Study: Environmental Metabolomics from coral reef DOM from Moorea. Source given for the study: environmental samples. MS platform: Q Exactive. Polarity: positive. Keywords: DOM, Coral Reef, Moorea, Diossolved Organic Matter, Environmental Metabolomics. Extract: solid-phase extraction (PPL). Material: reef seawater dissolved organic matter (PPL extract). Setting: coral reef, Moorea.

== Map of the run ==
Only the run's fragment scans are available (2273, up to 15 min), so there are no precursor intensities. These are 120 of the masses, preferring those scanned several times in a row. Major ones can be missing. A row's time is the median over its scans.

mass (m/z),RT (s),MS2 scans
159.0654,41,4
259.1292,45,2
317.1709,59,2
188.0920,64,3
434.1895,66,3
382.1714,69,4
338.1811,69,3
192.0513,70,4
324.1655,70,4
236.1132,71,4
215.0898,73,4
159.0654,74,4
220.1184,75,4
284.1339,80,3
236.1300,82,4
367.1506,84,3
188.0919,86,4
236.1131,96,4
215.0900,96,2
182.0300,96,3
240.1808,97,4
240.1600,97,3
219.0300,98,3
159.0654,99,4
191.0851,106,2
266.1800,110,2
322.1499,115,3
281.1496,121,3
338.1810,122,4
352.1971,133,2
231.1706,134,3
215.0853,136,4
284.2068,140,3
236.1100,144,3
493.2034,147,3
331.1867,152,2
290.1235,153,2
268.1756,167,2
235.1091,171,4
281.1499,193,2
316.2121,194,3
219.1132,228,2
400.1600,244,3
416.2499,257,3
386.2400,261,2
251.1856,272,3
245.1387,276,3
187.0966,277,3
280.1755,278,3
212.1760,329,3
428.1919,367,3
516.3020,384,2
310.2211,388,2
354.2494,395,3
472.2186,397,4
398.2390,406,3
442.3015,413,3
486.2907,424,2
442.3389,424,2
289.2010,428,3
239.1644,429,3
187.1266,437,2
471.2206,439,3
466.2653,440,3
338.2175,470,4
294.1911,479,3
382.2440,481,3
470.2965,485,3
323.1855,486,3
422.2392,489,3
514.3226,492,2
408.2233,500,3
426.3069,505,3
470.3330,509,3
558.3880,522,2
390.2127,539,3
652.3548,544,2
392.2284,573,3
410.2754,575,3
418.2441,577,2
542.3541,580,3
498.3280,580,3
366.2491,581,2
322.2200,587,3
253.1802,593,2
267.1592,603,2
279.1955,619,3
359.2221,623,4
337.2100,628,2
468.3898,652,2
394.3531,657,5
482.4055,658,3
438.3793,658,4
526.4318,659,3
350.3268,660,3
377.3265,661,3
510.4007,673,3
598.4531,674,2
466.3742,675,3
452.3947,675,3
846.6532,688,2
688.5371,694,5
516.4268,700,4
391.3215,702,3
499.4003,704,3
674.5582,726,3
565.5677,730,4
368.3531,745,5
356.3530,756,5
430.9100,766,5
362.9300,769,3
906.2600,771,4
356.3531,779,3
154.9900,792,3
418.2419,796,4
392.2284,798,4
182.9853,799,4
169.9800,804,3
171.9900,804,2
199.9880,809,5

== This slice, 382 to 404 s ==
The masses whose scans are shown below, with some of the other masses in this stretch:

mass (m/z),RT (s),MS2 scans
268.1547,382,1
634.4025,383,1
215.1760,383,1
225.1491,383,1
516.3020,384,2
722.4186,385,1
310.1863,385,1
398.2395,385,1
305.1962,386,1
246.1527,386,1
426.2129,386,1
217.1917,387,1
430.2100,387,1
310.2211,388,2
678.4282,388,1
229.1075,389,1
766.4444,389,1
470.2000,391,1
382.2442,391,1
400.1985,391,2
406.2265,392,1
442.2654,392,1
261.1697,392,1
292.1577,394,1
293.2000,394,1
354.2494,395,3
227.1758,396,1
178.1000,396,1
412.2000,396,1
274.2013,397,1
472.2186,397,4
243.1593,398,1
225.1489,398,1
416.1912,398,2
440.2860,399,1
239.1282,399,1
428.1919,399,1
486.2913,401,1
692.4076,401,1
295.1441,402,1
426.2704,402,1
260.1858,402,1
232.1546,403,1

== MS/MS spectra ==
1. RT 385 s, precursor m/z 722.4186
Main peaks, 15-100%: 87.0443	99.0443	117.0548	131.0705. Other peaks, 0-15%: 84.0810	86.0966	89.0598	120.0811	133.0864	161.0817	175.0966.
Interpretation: Tentatively COC(=O)CCOCCOCCOCCOCCOCCOCCOCCOCCOCCOCCOCCOCCOCC(=O)OC or a related isomer (C31H60O17, [M+NH4]+).
Peak formulas, by exact mass: 175.0966 C8H15O4+ | 161.0817 C7H13O4+ | 133.0864 C6H13O3+ | 131.0705 C6H11O3+ | 117.0548 C5H9O3+ | 99.0443 C5H7O2+ | 89.0598 C4H9O2+ | 87.0443 C4H7O2+
Structure candidates for C31H60O17 [M+NH4]+, most likely first: COC(=O)CCOCCOCCOCCOCCOCCOCCOCCOCCOCCOCCOCCOCCOCC(=O)OC: 28% | COC(=O)CCOCCOCCOCCOCCOCCOCCOCCOCCOCCOCCOCCOCCOCCC(=O)O: 22% | other: 50%

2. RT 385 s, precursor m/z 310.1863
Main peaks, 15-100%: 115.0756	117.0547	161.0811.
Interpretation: C13H28NO7+; most likely C13H24O7 as [M+NH4]+. No structure assigned.
Peak formulas, by exact mass: 161.0811 C7H13O4+ | 117.0547 C5H9O3+ | 115.0756 C6H11O2+

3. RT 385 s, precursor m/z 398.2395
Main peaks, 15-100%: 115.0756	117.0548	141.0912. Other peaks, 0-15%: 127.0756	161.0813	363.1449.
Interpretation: C17H36NO9+; most likely C17H32O9 as [M+NH4]+. No structure assigned. Likely class: Carboxylic acids and derivatives.
Peak formulas, by exact mass: 161.0813 C7H13O4+ | 141.0912 C8H13O2+ | 127.0756 C7H11O2+ | 117.0548 C5H9O3+ | 115.0756 C6H11O2+
Structure candidates for C17H32O9 [M+NH4]+, most likely first: C=COCCOCCOCCOCCOCCOCCOCC(=O)OC: 44% | C=COCCOCCOCCOCCOCCOCCOCCC(=O)O: 5% | CCCC(=O)OCCOCCOCCOCCOCCOCC(=O)OC: 3% | other: 48%

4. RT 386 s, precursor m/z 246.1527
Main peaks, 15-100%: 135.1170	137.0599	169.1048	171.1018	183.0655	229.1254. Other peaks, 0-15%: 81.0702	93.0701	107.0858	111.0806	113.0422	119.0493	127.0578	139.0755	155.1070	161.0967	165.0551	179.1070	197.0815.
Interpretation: The ion is C12H24NO2S+.
Peak formulas, by exact mass: 229.1254 C12H21O2S+ (loss of NH3) | 169.1048 C10H17S+ (loss of C2H7NO2) | 155.1070 C9H15O2+ (loss of C3H9NS) | 139.0755 C8H11O2+ | 135.1170 C10H15+ | 127.0578 C7H11S+ | 119.0493 C8H7O+ | 113.0422 C6H9S+ | 111.0806 C7H11O+ | 107.0858 C8H11+ | 93.0701 C7H9+ | 81.0702 C6H9+

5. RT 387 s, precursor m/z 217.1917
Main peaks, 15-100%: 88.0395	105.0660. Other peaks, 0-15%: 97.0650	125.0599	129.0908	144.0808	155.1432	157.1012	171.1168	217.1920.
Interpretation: C11H25N2O2+; most likely C11H24N2O2 as [M+H]+. No structure assigned. This scan alone may not settle the call.
Peak formulas, by exact mass: 217.1920 C11H25N2O2+ precursor | 155.1432 C10H19O+ (loss of CH6N2O) | 129.0908 C7H13O2+ (loss of C4H12N2) | 105.0660 C3H9N2O2+ | 97.0650 C6H9O+ | 88.0395 C3H6NO2+

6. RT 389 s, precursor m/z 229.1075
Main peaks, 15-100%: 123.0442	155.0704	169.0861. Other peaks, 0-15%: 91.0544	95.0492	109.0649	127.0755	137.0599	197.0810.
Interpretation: C11H17O5+; most likely C11H16O5 as [M+H]+. No structure assigned.
Peak formulas, by exact mass: 197.0810 C10H13O4+ (loss of CH4O) | 169.0861 C9H13O3+ (loss of C2H4O2) | 155.0704 C8H11O3+ (loss of C3H6O2) | 137.0599 C8H9O2+ (loss of C3H8O3) | 127.0755 C7H11O2+ | 123.0442 C7H7O2+ | 109.0649 C7H9O+ | 95.0492 C6H7O+ | 91.0544 C7H7+

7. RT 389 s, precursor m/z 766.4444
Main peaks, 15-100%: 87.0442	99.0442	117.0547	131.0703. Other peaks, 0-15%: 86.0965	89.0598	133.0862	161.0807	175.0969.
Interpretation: Small ions: 133.0862 C6H13O3+, 131.0703 C6H11O3+, 117.0547 C5H9O3+, 99.0442 C5H7O2+, 89.0598 C4H9O2+, 87.0442 C4H7O2+, 86.0965 C5H12N+. No confident formula. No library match.

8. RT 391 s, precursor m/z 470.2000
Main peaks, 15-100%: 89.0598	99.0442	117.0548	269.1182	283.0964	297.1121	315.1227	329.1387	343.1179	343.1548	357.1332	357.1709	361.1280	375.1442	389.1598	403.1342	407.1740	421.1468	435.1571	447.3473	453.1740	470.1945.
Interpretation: Losses from the precursor: NH3 to 453.1740. Small ions: 117.0548 C5H9O3+, 99.0442 C5H7O2+, 89.0598 C4H9O2+. Commonly read as 89.0598 (polyethylene glycol unit), though other structures fit. No confident formula. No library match.

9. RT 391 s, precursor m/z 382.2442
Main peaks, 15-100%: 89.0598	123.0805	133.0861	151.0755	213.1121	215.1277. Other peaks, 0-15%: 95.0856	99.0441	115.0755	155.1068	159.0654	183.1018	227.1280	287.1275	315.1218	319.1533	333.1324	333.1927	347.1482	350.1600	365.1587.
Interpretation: Best ion formula, uncertain: C17H36NO8+. This ion alone may not settle the call.
Peak formulas, by exact mass: 183.1018 C10H15O3+ | 159.0654 C7H11O4+ | 155.1068 C9H15O2+ | 151.0755 C9H11O2+ | 133.0861 C6H13O3+ | 123.0805 C8H11O+ | 115.0755 C6H11O2+ | 99.0441 C5H7O2+ | 95.0856 C7H11+ | 89.0598 C4H9O2+

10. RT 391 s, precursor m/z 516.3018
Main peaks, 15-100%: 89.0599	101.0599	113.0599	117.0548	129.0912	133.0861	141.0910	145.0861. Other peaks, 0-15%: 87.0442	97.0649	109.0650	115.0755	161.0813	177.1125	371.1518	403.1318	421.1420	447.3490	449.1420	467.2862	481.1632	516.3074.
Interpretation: Best ion formula, uncertain: C22H46NO12+. The call may need more than this one scan.
Peak formulas, by exact mass: 516.3074 C22H46NO12+ precursor | 177.1125 C8H17O4+ | 161.0813 C7H13O4+ | 145.0861 C7H13O3+ | 141.0910 C8H13O2+ | 133.0861 C6H13O3+ | 129.0912 C7H13O2+ | 117.0548 C5H9O3+ | 115.0755 C6H11O2+ | 113.0599 C6H9O2+ | 109.0650 C7H9O+ | 101.0599 C5H9O2+ | 97.0649 C6H9O+ | 89.0599 C4H9O2+ | 87.0442 C4H7O2+

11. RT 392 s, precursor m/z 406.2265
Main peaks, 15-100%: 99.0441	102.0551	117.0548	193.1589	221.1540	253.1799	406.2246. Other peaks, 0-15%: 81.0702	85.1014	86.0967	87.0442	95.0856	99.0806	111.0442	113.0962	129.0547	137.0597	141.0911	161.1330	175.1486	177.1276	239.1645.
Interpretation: Best ion formula, uncertain: C19H36NO6S+.
Peak formulas, by exact mass: 406.2246 C19H36NO6S+ precursor | 253.1799 C15H25O3+ | 239.1645 C14H23O3+ | 221.1540 C14H21O2+ | 193.1589 C13H21O+ | 177.1276 C12H17O+ | 175.1486 C13H19+ | 161.1330 C12H17+ | 141.0911 C8H13O2+ | 137.0597 C8H9O2+ | 129.0547 C6H9O3+ | 117.0548 C5H9O3+ | 113.0962 C7H13O+ | 111.0442 C6H7O2+ | 102.0551 C4H8NO2+ | 99.0806 C6H11O+ | 99.0441 C5H7O2+ | 95.0856 C7H11+ | 87.0442 C4H7O2+ | 86.0967 C5H12N+ | 85.1014 C6H13+ | 81.0702 C6H9+

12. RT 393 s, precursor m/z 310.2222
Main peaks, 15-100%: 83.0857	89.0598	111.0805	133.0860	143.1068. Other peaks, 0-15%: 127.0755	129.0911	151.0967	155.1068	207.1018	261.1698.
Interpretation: C14H32NO6+; most likely C14H28O6 as [M+NH4]+. No structure assigned.
Peak formulas, by exact mass: 261.1698 C13H25O5+ | 155.1068 C9H15O2+ | 151.0967 C6H15O4+ | 143.1068 C8H15O2+ | 133.0860 C6H13O3+ | 129.0911 C7H13O2+ | 127.0755 C7H11O2+ | 111.0805 C7H11O+ | 89.0598 C4H9O2+ | 83.0857 C6H11+

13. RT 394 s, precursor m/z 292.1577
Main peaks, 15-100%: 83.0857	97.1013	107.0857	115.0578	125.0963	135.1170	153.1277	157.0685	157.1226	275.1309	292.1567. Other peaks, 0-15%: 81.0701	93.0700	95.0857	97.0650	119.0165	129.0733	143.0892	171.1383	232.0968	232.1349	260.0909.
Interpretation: The ion is C13H26NO4S+. This scan alone may not settle the call.
Peak formulas, by exact mass: 292.1567 C13H26NO4S+ precursor | 275.1309 C13H23O4S+ (loss of NH3) | 171.1383 C10H19O2+ | 157.1226 C9H17O2+ | 157.0685 C8H13OS+ | 153.1277 C10H17O+ | 143.0892 C8H15S+ | 135.1170 C10H15+ | 129.0733 C7H13S+ | 125.0963 C8H13O+ | 119.0165 C4H7O2S+ | 115.0578 C6H11S+ | 107.0857 C8H11+ | 97.1013 C7H13+ | 97.0650 C6H9O+ | 95.0857 C7H11+ | 93.0700 C7H9+ | 83.0857 C6H11+ | 81.0701 C6H9+

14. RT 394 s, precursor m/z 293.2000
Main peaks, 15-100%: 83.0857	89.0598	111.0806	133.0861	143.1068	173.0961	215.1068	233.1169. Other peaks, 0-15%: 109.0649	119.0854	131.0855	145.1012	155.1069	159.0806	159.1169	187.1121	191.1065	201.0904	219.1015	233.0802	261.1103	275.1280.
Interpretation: Small ions: 159.1169 C12H15+, 145.1012 C11H13+, 143.1068 C8H15O2+, 131.0855 C10H11+, 119.0854 C9H11+, 89.0598 C4H9O2+, 83.0857 C6H11+. Commonly read as 89.0598 (polyethylene glycol unit), though other structures fit. No confident formula. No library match.

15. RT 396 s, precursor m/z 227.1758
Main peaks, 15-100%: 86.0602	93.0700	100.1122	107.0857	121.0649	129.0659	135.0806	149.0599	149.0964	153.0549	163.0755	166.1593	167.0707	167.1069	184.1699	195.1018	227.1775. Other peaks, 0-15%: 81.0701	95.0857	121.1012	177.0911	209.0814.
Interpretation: Losses from the precursor: HNCO to 184.1699. Ranked ion formulas (unconfirmed): C12H23N2O2+, score 0.84. Assuming C12H23N2O2+: fragment formulas: 184.1699 C11H22NO+, 167.1069 C10H15O2+, 166.1593 C11H20N+, 149.0964 C10H13O+, 135.0806 C9H11O+, 129.0659 C5H9N2O2+, 121.1012 C9H13+, 121.0649 C8H9O+, 107.0857 C8H11+, 100.1122 C6H14N+, 95.0857 C7H11+, 93.0700 C7H9+, 86.0602 C4H8NO+, 81.0701 C6H9+. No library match.

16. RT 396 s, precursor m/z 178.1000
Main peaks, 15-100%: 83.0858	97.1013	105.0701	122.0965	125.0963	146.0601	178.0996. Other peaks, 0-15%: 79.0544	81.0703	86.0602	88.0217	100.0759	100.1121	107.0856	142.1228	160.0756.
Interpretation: Best ion formula, uncertain: C8H17ClNO+. This scan alone may not settle the call.

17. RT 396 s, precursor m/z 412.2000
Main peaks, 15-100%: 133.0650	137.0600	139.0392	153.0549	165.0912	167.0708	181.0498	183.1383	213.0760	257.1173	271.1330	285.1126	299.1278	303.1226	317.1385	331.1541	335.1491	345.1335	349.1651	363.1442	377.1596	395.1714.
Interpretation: Small ions: 167.0708 C9H11O3+, 165.0912 C10H13O2+, 153.0549 C8H9O3+, 139.0392 C7H7O3+, 137.0600 C8H9O2+. No confident formula. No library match.

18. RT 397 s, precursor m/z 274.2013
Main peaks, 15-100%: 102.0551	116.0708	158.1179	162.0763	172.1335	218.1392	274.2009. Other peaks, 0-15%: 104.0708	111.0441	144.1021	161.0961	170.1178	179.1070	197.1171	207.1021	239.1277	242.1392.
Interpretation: Best ion formula, uncertain: C14H28NO4+.
Peak formulas, by exact mass: 274.2009 C14H28NO4+ precursor | 218.1392 C10H20NO4+ (loss of C4H8) | 197.1171 C11H17O3+ | 179.1070 C11H15O2+ | 172.1335 C9H18NO2+ | 170.1178 C9H16NO2+ | 162.0763 C6H12NO4+ | 161.0961 C11H13O+ | 158.1179 C8H16NO2+ | 144.1021 C7H14NO2+ | 116.0708 C5H10NO2+ | 111.0441 C6H7O2+ | 104.0708 C4H10NO2+ | 102.0551 C4H8NO2+

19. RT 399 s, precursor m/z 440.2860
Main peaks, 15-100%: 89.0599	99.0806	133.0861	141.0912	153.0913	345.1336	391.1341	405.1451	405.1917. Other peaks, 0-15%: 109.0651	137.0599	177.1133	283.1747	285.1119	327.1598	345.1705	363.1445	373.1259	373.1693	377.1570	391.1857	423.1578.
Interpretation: C20H42NO9+; most likely C20H38O9 as [M+NH4]+. No structure assigned.
Peak formulas, by exact mass: 283.1747 C12H27O7+ | 177.1133 C8H17O4+ | 153.0913 C9H13O2+ | 141.0912 C8H13O2+ | 137.0599 C8H9O2+ | 133.0861 C6H13O3+ | 109.0651 C7H9O+ | 99.0806 C6H11O+ | 89.0599 C4H9O2+

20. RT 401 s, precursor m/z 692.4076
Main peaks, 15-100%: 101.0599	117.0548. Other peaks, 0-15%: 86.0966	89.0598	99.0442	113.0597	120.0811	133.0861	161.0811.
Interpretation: C30H62NO16+; most likely C30H58O16 as [M+NH4]+. No structure assigned. Likely class: Carboxylic acids and derivatives.
Peak formulas, by exact mass: 161.0811 C7H13O4+ | 133.0861 C6H13O3+ | 117.0548 C5H9O3+ | 113.0597 C6H9O2+ | 101.0599 C5H9O2+ | 99.0442 C5H7O2+ | 89.0598 C4H9O2+
Structure candidates for C30H58O16 [M+NH4]+, most likely first: COC(=O)CCOCCOCCOCCOCCOCCOCCOCCOCCOCCOCCOCCOCCC(=O)OC: 16% | CCOC(=O)CCOCCOCCOCCOCCOCCOCCOCCOCCOCCOCCOCCOCC(=O)OC: 13% | CCC(=O)OCCOCCOCCOCCOCCOCCOCCOCCOCCOCCOCCOCCOCC(=O)OC (in silico): 4% | other: 67%

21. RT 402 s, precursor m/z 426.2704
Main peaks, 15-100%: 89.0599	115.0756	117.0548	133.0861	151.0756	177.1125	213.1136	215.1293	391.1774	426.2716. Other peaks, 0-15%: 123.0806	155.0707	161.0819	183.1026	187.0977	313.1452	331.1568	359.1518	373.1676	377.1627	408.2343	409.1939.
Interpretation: Best ion formula, uncertain: C19H40NO9+. This ion alone may not settle the call.
Peak formulas, by exact mass: 426.2716 C19H40NO9+ precursor | 187.0977 C9H15O4+ | 183.1026 C10H15O3+ | 177.1125 C8H17O4+ | 161.0819 C7H13O4+ | 155.0707 C8H11O3+ | 151.0756 C9H11O2+ | 133.0861 C6H13O3+ | 123.0806 C8H11O+ | 117.0548 C5H9O3+ | 115.0756 C6H11O2+ | 89.0599 C4H9O2+

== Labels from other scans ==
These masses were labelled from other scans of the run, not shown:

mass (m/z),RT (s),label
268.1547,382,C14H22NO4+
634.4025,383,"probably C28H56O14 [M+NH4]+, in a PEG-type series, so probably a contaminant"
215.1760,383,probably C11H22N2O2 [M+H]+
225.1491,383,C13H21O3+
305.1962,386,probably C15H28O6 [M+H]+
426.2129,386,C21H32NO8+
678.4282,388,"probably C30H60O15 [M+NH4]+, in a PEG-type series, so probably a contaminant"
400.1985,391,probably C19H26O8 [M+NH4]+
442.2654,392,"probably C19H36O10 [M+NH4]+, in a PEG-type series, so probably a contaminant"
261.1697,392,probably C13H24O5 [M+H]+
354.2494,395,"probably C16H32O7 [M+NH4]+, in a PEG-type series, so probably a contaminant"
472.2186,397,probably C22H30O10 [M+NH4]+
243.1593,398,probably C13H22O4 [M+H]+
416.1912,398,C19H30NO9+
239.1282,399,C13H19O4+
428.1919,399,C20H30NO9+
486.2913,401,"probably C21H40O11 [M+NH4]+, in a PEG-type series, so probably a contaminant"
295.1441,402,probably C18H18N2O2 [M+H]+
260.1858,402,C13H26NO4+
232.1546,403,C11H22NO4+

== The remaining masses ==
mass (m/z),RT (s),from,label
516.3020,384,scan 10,tentatively C22H46NO12+
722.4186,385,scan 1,"tentatively COC(=O)CCOCCOCCOCCOCCOCCOCCOCCOCCOCCOCCOCCOCCOCC(=O)OC or an isomer, C31H60O17 [M+NH4]+, usually a lab contaminant"
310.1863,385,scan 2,probably C13H24O7 [M+NH4]+
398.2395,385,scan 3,"probably C17H32O9 [M+NH4]+, in a PEG-type series, so probably a contaminant"
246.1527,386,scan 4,C12H24NO2S+
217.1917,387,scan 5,probably C11H24N2O2 [M+H]+
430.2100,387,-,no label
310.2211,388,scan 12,probably C14H28O6 [M+NH4]+
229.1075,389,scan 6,probably C11H16O5 [M+H]+
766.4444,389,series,"likely a PEG-type polymer or detergent, one of a series 44.026 Da apart in neutral mass"
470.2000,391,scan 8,no label
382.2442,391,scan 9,tentatively C17H36NO8+
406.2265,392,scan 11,tentatively C19H36NO6S+
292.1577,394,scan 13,probably C13H26NO4S+
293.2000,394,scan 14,no label
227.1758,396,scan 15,no label
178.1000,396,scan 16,tentatively C8H17ClNO+
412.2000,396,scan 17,no label
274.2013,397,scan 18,tentatively C14H28NO4+
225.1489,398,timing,probably [M+H-H2O]+ of the molecule that gives 243.1593 (C13H22O4)
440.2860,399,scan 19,probably C20H38O9 [M+NH4]+
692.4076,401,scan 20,probably C30H58O16 [M+NH4]+
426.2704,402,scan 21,tentatively C19H40NO9+

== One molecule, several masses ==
- At 398 s, 2 masses probably come from one molecule, C13H22O4: 243.1593 [M+H]+ and 225.1489 [M+H-H2O]+.